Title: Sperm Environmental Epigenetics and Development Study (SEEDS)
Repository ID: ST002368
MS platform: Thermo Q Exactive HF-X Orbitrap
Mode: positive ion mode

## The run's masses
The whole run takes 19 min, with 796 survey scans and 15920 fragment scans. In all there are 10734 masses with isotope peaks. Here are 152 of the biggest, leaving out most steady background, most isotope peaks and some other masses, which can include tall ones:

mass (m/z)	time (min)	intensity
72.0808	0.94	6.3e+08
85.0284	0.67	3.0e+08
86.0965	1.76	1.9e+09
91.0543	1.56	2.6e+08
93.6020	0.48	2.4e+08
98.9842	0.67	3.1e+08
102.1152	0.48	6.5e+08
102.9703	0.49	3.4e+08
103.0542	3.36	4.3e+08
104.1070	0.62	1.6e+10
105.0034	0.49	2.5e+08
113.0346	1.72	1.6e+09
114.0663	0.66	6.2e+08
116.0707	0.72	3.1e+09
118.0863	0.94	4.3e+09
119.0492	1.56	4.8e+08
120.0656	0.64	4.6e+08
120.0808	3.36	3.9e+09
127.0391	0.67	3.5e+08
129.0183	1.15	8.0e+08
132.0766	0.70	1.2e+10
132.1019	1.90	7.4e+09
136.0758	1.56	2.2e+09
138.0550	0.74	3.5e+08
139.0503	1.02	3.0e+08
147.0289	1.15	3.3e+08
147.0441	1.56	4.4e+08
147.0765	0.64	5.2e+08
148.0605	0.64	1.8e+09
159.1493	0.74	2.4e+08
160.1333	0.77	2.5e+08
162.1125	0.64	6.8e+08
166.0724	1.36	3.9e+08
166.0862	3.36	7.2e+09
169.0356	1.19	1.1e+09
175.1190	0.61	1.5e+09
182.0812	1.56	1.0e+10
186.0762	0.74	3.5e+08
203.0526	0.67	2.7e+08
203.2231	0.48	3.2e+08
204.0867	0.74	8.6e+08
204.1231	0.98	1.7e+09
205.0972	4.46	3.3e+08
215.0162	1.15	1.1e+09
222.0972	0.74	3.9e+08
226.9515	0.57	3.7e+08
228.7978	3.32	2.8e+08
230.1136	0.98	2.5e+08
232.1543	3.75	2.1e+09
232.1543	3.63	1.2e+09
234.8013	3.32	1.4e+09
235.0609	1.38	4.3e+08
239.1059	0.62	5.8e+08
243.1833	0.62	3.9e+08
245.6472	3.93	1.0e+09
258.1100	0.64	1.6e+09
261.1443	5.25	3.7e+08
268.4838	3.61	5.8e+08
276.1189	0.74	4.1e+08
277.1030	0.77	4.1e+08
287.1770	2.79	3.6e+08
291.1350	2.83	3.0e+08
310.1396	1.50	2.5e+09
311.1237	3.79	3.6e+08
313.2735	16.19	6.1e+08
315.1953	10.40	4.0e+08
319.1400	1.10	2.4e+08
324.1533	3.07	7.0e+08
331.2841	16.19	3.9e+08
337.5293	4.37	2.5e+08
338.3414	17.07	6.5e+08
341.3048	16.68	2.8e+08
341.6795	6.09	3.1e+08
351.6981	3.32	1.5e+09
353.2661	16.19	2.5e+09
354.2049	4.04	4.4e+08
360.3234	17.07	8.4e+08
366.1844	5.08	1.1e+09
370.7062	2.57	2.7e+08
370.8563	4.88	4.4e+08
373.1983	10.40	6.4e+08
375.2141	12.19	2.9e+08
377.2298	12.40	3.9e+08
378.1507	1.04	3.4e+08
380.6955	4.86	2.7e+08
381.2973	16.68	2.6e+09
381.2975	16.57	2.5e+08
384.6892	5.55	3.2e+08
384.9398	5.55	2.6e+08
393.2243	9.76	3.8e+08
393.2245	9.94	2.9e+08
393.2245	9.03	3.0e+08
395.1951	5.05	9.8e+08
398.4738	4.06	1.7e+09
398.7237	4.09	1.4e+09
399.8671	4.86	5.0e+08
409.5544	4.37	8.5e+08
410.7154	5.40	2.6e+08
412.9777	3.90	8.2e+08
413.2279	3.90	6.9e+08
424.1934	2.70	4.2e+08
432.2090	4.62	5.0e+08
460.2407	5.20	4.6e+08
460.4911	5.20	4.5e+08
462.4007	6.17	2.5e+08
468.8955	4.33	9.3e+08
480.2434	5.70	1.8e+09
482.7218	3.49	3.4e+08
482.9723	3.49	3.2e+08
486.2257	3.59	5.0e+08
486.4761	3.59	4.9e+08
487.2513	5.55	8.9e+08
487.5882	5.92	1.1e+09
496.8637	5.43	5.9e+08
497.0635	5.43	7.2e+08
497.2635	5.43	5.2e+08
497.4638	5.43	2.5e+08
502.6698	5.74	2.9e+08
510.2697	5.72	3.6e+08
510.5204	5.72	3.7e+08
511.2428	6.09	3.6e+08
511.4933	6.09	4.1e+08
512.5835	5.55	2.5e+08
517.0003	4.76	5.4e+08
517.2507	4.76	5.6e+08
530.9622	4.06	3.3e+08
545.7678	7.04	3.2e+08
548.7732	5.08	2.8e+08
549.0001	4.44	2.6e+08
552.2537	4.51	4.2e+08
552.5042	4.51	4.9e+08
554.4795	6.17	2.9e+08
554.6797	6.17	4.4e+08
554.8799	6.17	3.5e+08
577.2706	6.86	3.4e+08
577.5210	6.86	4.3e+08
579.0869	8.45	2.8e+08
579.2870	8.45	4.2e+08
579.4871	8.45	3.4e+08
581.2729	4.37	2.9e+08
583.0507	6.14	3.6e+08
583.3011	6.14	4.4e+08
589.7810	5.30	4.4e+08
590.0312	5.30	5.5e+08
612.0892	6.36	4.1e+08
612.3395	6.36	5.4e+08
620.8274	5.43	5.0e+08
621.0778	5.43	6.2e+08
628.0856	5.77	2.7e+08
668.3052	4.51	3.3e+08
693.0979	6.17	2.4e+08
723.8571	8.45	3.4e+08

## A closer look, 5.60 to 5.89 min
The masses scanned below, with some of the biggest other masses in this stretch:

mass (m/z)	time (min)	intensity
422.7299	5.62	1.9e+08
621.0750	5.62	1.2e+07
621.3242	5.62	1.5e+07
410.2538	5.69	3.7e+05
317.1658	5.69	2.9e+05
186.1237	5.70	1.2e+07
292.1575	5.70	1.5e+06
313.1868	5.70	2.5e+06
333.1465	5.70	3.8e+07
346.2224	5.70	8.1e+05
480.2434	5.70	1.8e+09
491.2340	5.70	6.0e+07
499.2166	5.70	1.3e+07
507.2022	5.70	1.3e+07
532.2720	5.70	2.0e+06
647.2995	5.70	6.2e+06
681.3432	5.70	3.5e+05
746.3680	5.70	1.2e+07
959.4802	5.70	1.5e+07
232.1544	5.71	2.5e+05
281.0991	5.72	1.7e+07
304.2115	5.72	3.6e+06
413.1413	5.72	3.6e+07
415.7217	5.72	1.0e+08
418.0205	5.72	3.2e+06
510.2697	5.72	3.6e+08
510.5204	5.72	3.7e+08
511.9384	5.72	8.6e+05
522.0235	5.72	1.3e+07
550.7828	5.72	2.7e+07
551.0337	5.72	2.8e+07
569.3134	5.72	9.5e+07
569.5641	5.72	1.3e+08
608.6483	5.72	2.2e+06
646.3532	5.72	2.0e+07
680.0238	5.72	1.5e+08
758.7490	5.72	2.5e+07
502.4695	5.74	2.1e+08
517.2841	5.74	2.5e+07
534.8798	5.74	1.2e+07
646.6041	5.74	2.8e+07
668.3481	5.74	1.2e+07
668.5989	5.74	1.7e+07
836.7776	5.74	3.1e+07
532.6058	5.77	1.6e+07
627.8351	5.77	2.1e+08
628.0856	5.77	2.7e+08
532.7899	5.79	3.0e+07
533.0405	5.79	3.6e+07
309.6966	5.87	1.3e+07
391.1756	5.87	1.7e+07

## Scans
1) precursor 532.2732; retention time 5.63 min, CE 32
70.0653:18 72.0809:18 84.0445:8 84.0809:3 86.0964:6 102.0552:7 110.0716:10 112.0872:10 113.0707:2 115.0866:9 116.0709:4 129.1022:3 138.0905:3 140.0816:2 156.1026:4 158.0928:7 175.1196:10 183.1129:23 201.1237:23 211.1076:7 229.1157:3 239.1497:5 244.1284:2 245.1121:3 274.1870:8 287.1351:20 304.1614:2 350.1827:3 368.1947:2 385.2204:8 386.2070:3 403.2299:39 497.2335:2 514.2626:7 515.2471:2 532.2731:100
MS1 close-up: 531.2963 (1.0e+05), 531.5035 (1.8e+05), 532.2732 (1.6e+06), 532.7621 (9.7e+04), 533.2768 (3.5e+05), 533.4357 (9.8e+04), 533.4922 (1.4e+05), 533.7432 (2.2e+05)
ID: Ion C21H38N7O9+, likely [M+H]+ of C21H37N7O9; structure open. Estimated probability 0.99. Class: Polypeptides.
Fragment ions:
m/z 70.0653 C4H8N+
m/z 72.0809 C4H10N+
m/z 84.0445 C4H6NO+
m/z 84.0809 C5H10N+
m/z 86.0964 C5H12N+
m/z 102.0552 C4H8NO2+
m/z 110.0716 C5H8N3+
m/z 112.0872 C5H10N3+
m/z 113.0707 C5H9N2O+
m/z 115.0866 C5H11N2O+
m/z 116.0709 C5H10NO2+
m/z 129.1022 C6H13N2O+
m/z 140.0816 C6H10N3O+
m/z 156.1026 C8H14NO2+
m/z 158.0928 C6H12N3O2+
m/z 175.1196 C6H15N4O2+
m/z 183.1129 C9H15N2O2+
m/z 201.1237 C9H17N2O3+
m/z 211.1076 C10H15N2O3+
m/z 274.1870 C11H24N5O3+
m/z 287.1351 C11H19N4O5+
m/z 304.1614 C11H22N5O5+
m/z 350.1827 C16H24N5O4+
m/z 385.2204 C16H29N6O5+
m/z 403.2299 C16H31N6O6+
m/z 514.2626 C21H36N7O8+
m/z 515.2471 C21H35N6O9+
m/z 532.2731 C21H38N7O9+ (precursor)
Structure candidates for C21H37N7O9 [M+H]+, most likely first:
CC(C)C(NC(=O)C(N)CCC(=O)O)C(=O)NC(CCCNC(=N)N)C(=O)NC(CCC(=O)O)C(=O)O (in silico) (11%)
none of these (89%)

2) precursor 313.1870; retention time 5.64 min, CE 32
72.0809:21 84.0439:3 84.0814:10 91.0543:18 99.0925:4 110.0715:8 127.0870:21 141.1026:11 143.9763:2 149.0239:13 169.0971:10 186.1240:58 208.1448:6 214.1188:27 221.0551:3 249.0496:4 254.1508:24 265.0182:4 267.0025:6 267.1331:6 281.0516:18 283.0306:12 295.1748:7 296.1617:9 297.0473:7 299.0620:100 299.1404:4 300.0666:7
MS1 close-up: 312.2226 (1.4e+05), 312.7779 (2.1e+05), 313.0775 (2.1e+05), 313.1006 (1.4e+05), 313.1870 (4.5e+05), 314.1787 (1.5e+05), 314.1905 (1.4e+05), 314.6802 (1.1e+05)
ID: By mass alone: 169.0971 C8H13N2O2+, 141.1026 C7H13N2O+, 127.0870 C6H11N2O+, 110.0715 C5H8N3+, 91.0543 C7H7+, 84.0814 C5H10N+, 72.0809 C4H10N+. Possible markers: 91.0543 (benzyl or tropylium). No confident formula. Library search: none. The spectrum may be mixed.

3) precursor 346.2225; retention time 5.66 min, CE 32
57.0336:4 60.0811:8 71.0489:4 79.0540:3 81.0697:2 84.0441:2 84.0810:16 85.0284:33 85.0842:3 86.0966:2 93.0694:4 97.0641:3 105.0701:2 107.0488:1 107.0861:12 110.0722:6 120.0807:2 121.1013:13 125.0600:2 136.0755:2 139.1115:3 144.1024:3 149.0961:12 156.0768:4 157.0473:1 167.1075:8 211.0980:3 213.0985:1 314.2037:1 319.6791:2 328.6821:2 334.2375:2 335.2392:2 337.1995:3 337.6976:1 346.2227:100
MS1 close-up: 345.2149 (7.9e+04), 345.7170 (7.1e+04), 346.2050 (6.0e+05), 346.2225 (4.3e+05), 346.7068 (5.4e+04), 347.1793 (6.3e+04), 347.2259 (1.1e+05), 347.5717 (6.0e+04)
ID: Ion C17H32NO6+, likely [M+H]+ of C17H31NO6; structure open. Estimated probability 0.89. Class: Fatty Acyls. The spectrum may be mixed.
Fragment ions:
m/z 57.0336 C3H5O+
m/z 60.0811 C3H10N+
m/z 71.0489 C4H7O+
m/z 79.0540 C6H7+
m/z 81.0697 C6H9+
m/z 84.0441 C4H6NO+
m/z 84.0810 C5H10N+
m/z 85.0284 C4H5O2+
m/z 86.0966 C5H12N+
m/z 93.0694 C7H9+
m/z 97.0641 C6H9O+
m/z 105.0701 C8H9+
m/z 107.0861 C8H11+
m/z 120.0807 C8H10N+
m/z 121.1013 C9H13+
m/z 125.0600 C7H9O2+
m/z 136.0755 C8H10NO+
m/z 139.1115 C9H15O+
m/z 144.1024 C7H14NO2+
m/z 149.0961 C10H13O+
m/z 167.1075 C10H15O2+
m/z 346.2227 C17H32NO6+ (precursor)

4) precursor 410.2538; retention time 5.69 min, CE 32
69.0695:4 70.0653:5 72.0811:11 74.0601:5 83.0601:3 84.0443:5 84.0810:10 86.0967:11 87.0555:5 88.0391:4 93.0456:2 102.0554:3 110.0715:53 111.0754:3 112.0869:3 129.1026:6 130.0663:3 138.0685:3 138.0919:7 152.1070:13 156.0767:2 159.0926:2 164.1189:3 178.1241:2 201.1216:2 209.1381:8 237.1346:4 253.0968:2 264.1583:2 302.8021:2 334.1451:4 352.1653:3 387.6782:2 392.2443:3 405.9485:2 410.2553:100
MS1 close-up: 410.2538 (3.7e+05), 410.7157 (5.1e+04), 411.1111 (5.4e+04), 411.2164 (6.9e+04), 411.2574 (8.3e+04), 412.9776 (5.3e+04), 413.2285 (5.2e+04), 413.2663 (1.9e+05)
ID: Tentative composition C22H36NO6+. Another ion of the same compound would help confirm this. Estimated probability 0.67.
Fragment ions:
m/z 69.0695 C5H9+
m/z 70.0653 C4H8N+
m/z 72.0811 C4H10N+
m/z 74.0601 C3H8NO+
m/z 84.0443 C4H6NO+
m/z 84.0810 C5H10N+
m/z 86.0967 C5H12N+
m/z 88.0391 C3H6NO2+
m/z 102.0554 C4H8NO2+
m/z 130.0663 C9H8N+
m/z 138.0919 C8H12NO+
m/z 152.1070 C9H14NO+
m/z 209.1381 C9H21O5+
m/z 392.2443 C22H34NO5+
m/z 410.2553 C22H36NO6+ (precursor)

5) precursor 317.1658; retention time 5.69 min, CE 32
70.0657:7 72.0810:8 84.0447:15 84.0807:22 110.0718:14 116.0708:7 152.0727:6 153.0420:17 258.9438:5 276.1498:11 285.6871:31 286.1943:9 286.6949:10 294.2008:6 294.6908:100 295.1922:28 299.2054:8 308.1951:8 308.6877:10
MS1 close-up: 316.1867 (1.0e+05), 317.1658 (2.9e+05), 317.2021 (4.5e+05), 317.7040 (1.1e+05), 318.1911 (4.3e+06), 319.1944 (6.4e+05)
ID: By mass alone: 116.0708 C5H10NO2+, 110.0718 C5H8N3+, 84.0807 C5H10N+, 84.0447 C4H6NO+, 72.0810 C4H10N+, 70.0657 C4H8N+. Possible markers: 84.0807 (lysine or pipecolate immonium). No confident formula. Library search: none. The spectrum may be mixed.

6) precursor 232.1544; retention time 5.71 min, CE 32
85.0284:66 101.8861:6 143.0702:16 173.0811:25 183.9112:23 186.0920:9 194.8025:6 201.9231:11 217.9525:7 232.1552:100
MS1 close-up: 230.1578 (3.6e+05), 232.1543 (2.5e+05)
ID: The ion is C11H22NO4+. Estimated probability 1.00.
Fragment ions:
m/z 85.0284 C4H5O2+
m/z 143.0702 C7H11O3+
m/z 173.0811 C8H13O4+
m/z 232.1552 C11H22NO4+ (precursor)

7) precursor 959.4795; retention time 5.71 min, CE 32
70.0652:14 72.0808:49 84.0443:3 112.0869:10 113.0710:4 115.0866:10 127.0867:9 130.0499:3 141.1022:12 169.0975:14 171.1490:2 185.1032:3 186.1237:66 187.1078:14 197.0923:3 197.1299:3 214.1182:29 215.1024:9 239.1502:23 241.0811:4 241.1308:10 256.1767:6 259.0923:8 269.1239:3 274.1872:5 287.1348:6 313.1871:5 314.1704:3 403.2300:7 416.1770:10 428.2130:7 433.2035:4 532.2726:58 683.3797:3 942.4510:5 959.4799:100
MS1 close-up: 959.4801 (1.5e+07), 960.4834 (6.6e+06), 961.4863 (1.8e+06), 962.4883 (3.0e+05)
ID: Ion C39H67N12O16+, likely [M+H]+ of C39H66N12O16; structure open. Estimated probability 0.91.
Fragment ions:
m/z 70.0652 C4H8N+
m/z 72.0808 C4H10N+
m/z 84.0443 C4H6NO+
m/z 112.0869 C5H10N3+
m/z 113.0710 C5H9N2O+
m/z 115.0866 C5H11N2O+
m/z 127.0867 C6H11N2O+
m/z 141.1022 C7H13N2O+
m/z 169.0975 C8H13N2O2+
m/z 185.1032 C7H13N4O2+
m/z 186.1237 C8H16N3O2+
m/z 187.1078 C8H15N2O3+
m/z 197.0923 C9H13N2O3+
m/z 214.1182 C9H16N3O3+
m/z 215.1024 C9H15N2O4+
m/z 239.1502 C11H19N4O2+
m/z 241.1308 C12H19NO4+•
m/z 256.1767 C11H22N5O2+
m/z 259.0923 C10H15N2O6+
m/z 274.1872 C11H24N5O3+
m/z 314.1704 C14H24N3O5+
m/z 942.4510 C39H64N11O16+
m/z 959.4799 C39H67N12O16+ (precursor)

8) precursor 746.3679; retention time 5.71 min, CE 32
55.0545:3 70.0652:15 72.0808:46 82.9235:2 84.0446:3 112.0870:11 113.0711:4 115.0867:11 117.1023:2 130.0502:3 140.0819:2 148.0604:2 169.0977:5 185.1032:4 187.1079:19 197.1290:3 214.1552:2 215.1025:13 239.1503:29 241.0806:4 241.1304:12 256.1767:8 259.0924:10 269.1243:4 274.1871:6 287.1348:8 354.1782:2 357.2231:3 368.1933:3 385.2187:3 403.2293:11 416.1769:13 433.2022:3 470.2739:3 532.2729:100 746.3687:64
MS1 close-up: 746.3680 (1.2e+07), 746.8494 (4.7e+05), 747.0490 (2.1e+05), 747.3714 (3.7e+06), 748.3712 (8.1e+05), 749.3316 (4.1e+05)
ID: Ion C30H52N9O13+, likely [M+H]+ of C30H51N9O13; structure open. Estimated probability 0.97. Class: Carboxylic acids and derivatives.
Fragment ions:
m/z 70.0652 C4H8N+
m/z 72.0808 C4H10N+
m/z 112.0870 C5H10N3+
m/z 113.0711 C5H9N2O+
m/z 115.0867 C5H11N2O+
m/z 169.0977 C8H13N2O2+
m/z 187.1079 C8H15N2O3+
m/z 215.1025 C9H15N2O4+
m/z 239.1503 C11H19N4O2+
m/z 241.1304 C10H17N4O3+
m/z 256.1767 C11H22N5O2+
m/z 259.0924 C10H15N2O6+
m/z 274.1871 C11H24N5O3+
m/z 746.3687 C30H52N9O13+ (precursor)
Structure candidates for C30H51N9O13 [M+H]+, most likely first:
CC(C)C(N)C(=O)NC(CC(=O)O)C(=O)NC(C(=O)NC(CCCNC(=N)N)C(=O)NC(CCC(=O)O)C(=O)NC(CCC(=O)O)C(=O)O)C(C)C (in silico) (13%)
none of these (87%)

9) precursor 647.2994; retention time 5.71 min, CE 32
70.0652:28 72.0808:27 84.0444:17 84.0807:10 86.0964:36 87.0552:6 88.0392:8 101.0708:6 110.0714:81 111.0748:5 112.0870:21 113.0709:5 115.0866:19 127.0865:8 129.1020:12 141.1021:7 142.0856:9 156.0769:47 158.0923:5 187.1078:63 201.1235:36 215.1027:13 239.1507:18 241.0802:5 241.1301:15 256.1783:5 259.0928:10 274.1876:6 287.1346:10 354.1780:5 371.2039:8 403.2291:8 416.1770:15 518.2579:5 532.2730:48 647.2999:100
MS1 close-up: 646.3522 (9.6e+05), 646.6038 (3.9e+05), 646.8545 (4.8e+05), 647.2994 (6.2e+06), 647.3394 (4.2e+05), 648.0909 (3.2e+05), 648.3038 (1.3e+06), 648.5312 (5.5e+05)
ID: Ion C25H43N8O12+, likely [M+H]+ of C25H42N8O12; structure open. Estimated probability 0.95. Class: Polypeptides.
Fragment ions:
m/z 70.0652 C4H8N+
m/z 72.0808 C4H10N+
m/z 84.0444 C4H6NO+
m/z 84.0807 C5H10N+
m/z 86.0964 C5H12N+
m/z 87.0552 C3H7N2O+
m/z 88.0392 C3H6NO2+
m/z 101.0708 C4H9N2O+
m/z 110.0714 C5H8N3+
m/z 112.0870 C5H10N3+
m/z 113.0709 C5H9N2O+
m/z 115.0866 C5H11N2O+
m/z 127.0865 C6H11N2O+
m/z 129.1020 C6H13N2O+
m/z 141.1021 C7H13N2O+
m/z 142.0856 C7H12NO2+
m/z 156.0769 C6H10N3O2+
m/z 158.0923 C6H12N3O2+
m/z 187.1078 C8H15N2O3+
m/z 201.1235 C9H17N2O3+
m/z 215.1027 C9H15N2O4+
m/z 239.1507 C11H19N4O2+
m/z 241.1301 C10H17N4O3+
m/z 259.0928 C10H15N2O6+
m/z 274.1876 C11H24N5O3+
m/z 354.1780 C15H24N5O5+
m/z 518.2579 C20H36N7O9+
m/z 532.2730 C21H38N7O9+
m/z 647.2999 C25H43N8O12+ (precursor)
Structure candidates for C25H42N8O12 [M+H]+, most likely first:
CC(C)C(NC(=O)C(N)CC(=O)O)C(=O)NC(CCCNC(=N)N)C(=O)NC(CCC(=O)O)C(=O)NC(CCC(=O)O)C(=O)O (in silico) (20%)
none of these (80%)

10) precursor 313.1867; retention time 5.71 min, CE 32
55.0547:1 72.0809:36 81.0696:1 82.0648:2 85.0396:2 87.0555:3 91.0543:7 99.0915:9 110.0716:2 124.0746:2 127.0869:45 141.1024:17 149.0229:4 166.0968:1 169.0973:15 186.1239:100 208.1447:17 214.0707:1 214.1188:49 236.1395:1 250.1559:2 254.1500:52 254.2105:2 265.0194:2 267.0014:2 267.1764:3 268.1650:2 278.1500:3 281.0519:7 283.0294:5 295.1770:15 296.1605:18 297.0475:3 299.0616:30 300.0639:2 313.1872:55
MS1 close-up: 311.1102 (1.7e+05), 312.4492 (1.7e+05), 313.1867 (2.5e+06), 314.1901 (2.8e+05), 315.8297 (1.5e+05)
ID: The ion is C14H25N4O4+. Estimated probability 0.99.
Fragment ions:
m/z 72.0809 C4H10N+
m/z 91.0543 C7H7+
m/z 99.0915 C5H11N2+
m/z 127.0869 C6H11N2O+
m/z 141.1024 C7H13N2O+
m/z 169.0973 C8H13N2O2+
m/z 186.1239 C8H16N3O2+
m/z 208.1447 C11H18N3O+
m/z 214.1188 C9H16N3O3+
m/z 254.1500 C12H20N3O3+
m/z 295.1770 C14H23N4O3+
m/z 296.1605 C14H22N3O4+
m/z 313.1872 C14H25N4O4+ (precursor)

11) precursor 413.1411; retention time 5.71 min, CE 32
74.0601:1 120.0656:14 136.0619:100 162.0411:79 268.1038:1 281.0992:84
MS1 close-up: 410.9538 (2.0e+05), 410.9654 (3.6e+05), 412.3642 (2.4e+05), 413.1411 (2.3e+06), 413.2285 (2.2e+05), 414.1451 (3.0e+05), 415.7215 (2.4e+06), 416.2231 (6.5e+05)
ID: Level 2: N6-Threonylcarbamoyladenosine | C15H20N6O8 | [M+H]+ | c1(NC(=O)NC(C(=O)O)C(C)O)ncnc2c1ncn2C1OC(CO)C(O)C1O.
Fragment ions:
m/z 74.0601 C3H8NO+
m/z 120.0656 C4H10NO3+ (piece *NC(C(=O)O)C(C)O)
m/z 136.0619 C5H6N5+ protonated adenine
m/z 162.0411 C6H4N5O+
m/z 281.0992 C10H13N6O4+ (piece *n1cnc2c(NC(=O)NC(C(=O)O)C(C)O)ncnc21)

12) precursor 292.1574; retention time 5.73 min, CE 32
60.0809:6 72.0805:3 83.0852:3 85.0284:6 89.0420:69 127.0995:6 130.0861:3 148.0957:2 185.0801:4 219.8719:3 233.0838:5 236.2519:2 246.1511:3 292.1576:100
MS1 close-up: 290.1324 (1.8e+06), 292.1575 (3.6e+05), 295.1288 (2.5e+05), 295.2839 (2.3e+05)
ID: Tentative composition C13H26NO4S+. A better scan would help confirm this. Estimated probability 0.74.
Fragment ions:
m/z 60.0809 C3H10N+
m/z 83.0852 C6H11+
m/z 85.0284 C4H5O2+
m/z 89.0420 C4H9S+
m/z 130.0861 C6H12NO2+
m/z 185.0801 C9H13O4+
m/z 233.0838 C10H17O4S+
m/z 292.1576 C13H26NO4S+ (precursor)

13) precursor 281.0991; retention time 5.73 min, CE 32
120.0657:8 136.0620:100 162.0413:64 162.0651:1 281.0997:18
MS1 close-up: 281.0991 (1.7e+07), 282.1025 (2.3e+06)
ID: Appears at about the same time as scan 11, which has this ion among its fragments, so it may be a piece formed before the scan. Going by this scan only: [M+H]+ of C10H12N6O4; best candidate, uncertain: 3-hydroxy-2-(7H-purin-6-ylcarbamoylamino)butanoic acid, CC(O)C(NC(=O)Nc1ncnc2nc[nH]c12)C(=O)O. Estimated probability 0.66.
Fragment ions:
m/z 120.0657 C4H10NO3+
m/z 136.0620 C5H6N5+
m/z 162.0413 C6H4N5O+
m/z 281.0997 C10H13N6O4+ (precursor)
Structure candidates for C10H12N6O4 [M+H]+, most likely first:
3-hydroxy-2-(7H-purin-6-ylcarbamoylamino)butanoic acid, CC(O)C(NC(=O)Nc1ncnc2nc[nH]c12)C(=O)O (66%)
none of these (34%)

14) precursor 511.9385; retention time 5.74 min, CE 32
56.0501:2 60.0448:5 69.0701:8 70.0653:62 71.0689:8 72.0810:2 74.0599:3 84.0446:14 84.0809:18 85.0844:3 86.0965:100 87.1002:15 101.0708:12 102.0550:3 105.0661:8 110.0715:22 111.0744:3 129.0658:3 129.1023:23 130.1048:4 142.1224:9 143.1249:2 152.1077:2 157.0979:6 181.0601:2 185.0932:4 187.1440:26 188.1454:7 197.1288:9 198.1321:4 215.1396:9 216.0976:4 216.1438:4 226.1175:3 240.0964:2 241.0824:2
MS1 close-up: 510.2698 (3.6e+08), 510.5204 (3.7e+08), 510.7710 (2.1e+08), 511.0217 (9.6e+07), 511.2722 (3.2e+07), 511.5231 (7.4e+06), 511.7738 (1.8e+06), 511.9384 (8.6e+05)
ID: By mass alone: 157.0979 C7H13N2O2+, 142.1224 C8H16NO+, 129.1023 C6H13N2O+, 110.0715 C5H8N3+, 105.0661 C3H9N2O2+, 101.0708 C4H9N2O+, 86.0965 C5H12N+, 84.0809 C5H10N+, 84.0446 C4H6NO+, 70.0653 C4H8N+, 69.0701 C5H9+, 60.0448 C2H6NO+. Possible markers: 110.0715 (histidine immonium), 86.0965 (leucine or isoleucine immonium), 84.0809 (lysine or pipecolate immonium). No confident formula. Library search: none. The spectrum may be mixed.

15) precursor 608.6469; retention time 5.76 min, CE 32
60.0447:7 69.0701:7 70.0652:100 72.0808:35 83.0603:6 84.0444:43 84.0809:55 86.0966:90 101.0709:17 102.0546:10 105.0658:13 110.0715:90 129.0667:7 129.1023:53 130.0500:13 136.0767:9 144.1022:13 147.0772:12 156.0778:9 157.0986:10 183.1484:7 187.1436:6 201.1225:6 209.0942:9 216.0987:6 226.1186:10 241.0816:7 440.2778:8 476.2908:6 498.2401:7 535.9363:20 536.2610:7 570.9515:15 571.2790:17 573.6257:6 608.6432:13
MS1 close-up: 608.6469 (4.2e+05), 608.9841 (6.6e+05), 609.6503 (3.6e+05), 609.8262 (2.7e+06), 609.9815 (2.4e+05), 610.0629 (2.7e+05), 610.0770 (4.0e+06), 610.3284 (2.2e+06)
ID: By mass alone: 144.1022 C7H14NO2+, 130.0500 C5H8NO3+, 129.1023 C6H13N2O+, 110.0715 C5H8N3+, 105.0658 C3H9N2O2+, 102.0546 C4H8NO2+, 101.0709 C4H9N2O+, 86.0966 C5H12N+, 84.0809 C5H10N+, 84.0444 C4H6NO+, 83.0603 C4H7N2+, 72.0808 C4H10N+, 70.0652 C4H8N+, 69.0701 C5H9+, 60.0447 C2H6NO+. Possible markers: 110.0715 (histidine immonium), 86.0966 (leucine or isoleucine immonium), 84.0809 (lysine or pipecolate immonium). No confident formula. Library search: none. The spectrum may be mixed.

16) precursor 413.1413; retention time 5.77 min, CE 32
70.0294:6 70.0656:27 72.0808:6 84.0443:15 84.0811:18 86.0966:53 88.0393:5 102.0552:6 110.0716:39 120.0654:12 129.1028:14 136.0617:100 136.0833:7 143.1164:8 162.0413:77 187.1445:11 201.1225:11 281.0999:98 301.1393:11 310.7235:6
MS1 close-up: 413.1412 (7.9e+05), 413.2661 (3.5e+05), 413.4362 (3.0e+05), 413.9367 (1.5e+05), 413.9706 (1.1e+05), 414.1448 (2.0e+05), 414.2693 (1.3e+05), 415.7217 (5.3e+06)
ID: [M+H]+ of C15H20N6O8, probably N6-Threonylcarbamoyladenosine, CC(O)C(NC(=O)Nc1ncnc2c1ncn2C1OC(CO)C(O)C1O)C(=O)O. Estimated probability 0.72. Class: Purine nucleosides.
Fragment ions:
m/z 70.0294 C3H4NO+
m/z 70.0656 C4H8N+
m/z 72.0808 C4H10N+
m/z 84.0443 C4H6NO+
m/z 84.0811 C5H10N+
m/z 86.0966 C5H12N+
m/z 88.0393 C3H6NO2+
m/z 102.0552 C4H8NO2+
m/z 110.0716 C5H8N3+
m/z 120.0654 C4H10NO3+ (piece *NC(C(=O)O)C(C)O)
m/z 129.1028 C6H13N2O+
m/z 136.0617 C5H6N5+ protonated adenine
m/z 162.0413 C6H4N5O+
m/z 281.0999 C10H13N6O4+ (piece *n1cnc2c(NC(=O)NC(C(=O)O)C(C)O)ncnc21)
m/z 301.1393 C13H21N2O6+
Structure candidates for C15H20N6O8 [M+H]+, most likely first:
N6-Threonylcarbamoyladenosine, CC(O)C(NC(=O)Nc1ncnc2c1ncn2C1OC(CO)C(O)C1O)C(=O)O (72%)
CC(O)C(NC(=O)Nc1ncnc2nc[nH]c12)C(=O)OC1OC(CO)C(O)C1O (3%)
none of these (25%)

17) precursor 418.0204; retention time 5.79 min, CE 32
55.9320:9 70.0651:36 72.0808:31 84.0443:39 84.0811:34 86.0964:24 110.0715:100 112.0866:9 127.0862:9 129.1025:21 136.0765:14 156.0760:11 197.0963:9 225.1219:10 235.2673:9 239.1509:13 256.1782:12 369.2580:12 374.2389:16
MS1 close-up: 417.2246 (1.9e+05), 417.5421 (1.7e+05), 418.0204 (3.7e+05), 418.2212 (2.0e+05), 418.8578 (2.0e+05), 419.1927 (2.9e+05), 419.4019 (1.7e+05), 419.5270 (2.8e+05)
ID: By mass alone: 129.1025 C6H13N2O+, 112.0866 C5H10N3+, 110.0715 C5H8N3+, 86.0964 C5H12N+, 84.0811 C5H10N+, 84.0443 C4H6NO+, 72.0808 C4H10N+, 70.0651 C4H8N+. Possible markers: 110.0715 (histidine immonium), 86.0964 (leucine or isoleucine immonium), 84.0811 (lysine or pipecolate immonium). No confident formula. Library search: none. The spectrum may be mixed.

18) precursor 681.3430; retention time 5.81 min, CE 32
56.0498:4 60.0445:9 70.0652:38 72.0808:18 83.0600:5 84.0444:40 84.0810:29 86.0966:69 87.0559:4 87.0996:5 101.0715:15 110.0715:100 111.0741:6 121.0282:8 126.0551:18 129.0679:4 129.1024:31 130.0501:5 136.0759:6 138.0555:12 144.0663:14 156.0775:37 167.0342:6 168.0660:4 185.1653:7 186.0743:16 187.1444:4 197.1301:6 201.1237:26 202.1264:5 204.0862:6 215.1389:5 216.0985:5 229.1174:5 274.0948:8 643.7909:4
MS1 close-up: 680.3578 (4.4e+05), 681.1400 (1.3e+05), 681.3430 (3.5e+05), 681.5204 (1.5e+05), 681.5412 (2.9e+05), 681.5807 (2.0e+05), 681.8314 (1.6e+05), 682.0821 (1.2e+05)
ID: By mass alone: 138.0555 C7H8NO2+, 136.0759 C8H10NO+, 130.0501 C5H8NO3+, 129.1024 C6H13N2O+, 126.0551 C6H8NO2+, 110.0715 C5H8N3+, 101.0715 C4H9N2O+, 86.0966 C5H12N+, 84.0810 C5H10N+, 84.0444 C4H6NO+, 83.0600 C4H7N2+, 72.0808 C4H10N+, 70.0652 C4H8N+, 60.0445 C2H6NO+. Possible markers: 110.0715 (histidine immonium), 86.0966 (leucine or isoleucine immonium), 84.0810 (lysine or pipecolate immonium). No confident formula. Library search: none. The spectrum may be mixed.

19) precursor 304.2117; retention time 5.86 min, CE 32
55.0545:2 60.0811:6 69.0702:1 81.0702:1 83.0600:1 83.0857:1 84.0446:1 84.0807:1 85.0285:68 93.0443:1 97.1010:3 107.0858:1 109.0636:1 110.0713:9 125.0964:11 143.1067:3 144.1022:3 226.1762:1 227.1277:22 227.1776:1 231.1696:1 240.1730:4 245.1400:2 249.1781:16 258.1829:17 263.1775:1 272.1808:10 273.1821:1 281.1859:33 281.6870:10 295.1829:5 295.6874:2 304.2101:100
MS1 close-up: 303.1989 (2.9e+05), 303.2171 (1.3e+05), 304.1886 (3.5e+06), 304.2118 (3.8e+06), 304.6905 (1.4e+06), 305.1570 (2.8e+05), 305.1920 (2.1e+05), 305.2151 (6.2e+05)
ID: By mass alone: 125.0964 C8H13O+, 110.0713 C5H8N3+, 85.0285 C4H5O2+, 60.0811 C3H10N+. Possible markers: 85.0285 (the acylcarnitine marker). No confident formula. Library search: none. The spectrum may be mixed.

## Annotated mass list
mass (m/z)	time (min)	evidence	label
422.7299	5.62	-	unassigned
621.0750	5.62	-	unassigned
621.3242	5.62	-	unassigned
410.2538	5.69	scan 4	tentatively C22H36NO6+
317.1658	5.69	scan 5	unassigned
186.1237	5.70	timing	probably an in-source fragment of the molecule that gives 959.4802 (C39H66N12O16)
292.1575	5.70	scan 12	tentatively C13H26NO4S+
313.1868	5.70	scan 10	C14H25N4O4+
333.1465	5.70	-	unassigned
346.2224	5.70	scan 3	probably C17H31NO6 [M+H]+ (the spectrum may be mixed)
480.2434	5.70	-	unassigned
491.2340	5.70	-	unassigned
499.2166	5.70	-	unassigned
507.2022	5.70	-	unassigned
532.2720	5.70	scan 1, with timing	C21H38N7O9+, probably an in-source fragment of the molecule that gives 959.4802 (C39H66N12O16)
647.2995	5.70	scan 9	probably C25H42N8O12 [M+H]+
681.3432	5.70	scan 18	unassigned
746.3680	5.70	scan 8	probably C30H51N9O13 [M+H]+
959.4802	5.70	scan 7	probably C39H66N12O16 [M+H]+
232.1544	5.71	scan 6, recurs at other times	C11H22NO4+ (perhaps background, or a peak's tail)
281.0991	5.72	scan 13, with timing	tentatively 3-hydroxy-2-(7H-purin-6-ylcarbamoylamino)butanoic acid, C10H12N6O4 [M+H]+, though it may just be an in-source fragment of the molecule that gives 413.1413 (putatively N6-Threonylcarbamoyladenosine)
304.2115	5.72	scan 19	unassigned
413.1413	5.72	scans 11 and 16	putatively N6-Threonylcarbamoyladenosine, C15H20N6O8 [M+H]+
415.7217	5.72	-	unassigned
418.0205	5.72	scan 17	unassigned
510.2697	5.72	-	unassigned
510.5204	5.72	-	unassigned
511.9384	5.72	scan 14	unassigned
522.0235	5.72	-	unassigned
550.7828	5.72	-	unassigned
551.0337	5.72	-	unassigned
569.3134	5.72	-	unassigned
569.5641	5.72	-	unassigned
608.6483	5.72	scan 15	unassigned
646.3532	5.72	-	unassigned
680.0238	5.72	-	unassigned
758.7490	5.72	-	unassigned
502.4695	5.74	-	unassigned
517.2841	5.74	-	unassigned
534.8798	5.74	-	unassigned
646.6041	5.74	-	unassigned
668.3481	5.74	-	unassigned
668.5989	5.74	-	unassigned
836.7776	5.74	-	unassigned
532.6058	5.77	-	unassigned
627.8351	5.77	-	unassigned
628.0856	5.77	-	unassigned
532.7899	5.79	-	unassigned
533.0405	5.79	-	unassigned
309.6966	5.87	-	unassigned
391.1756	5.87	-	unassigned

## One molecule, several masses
- At 5.70 min, 3 masses probably come from one molecule, C39H66N12O16: 959.4802 [M+H]+, 186.1237 fragment and 532.2720 fragment.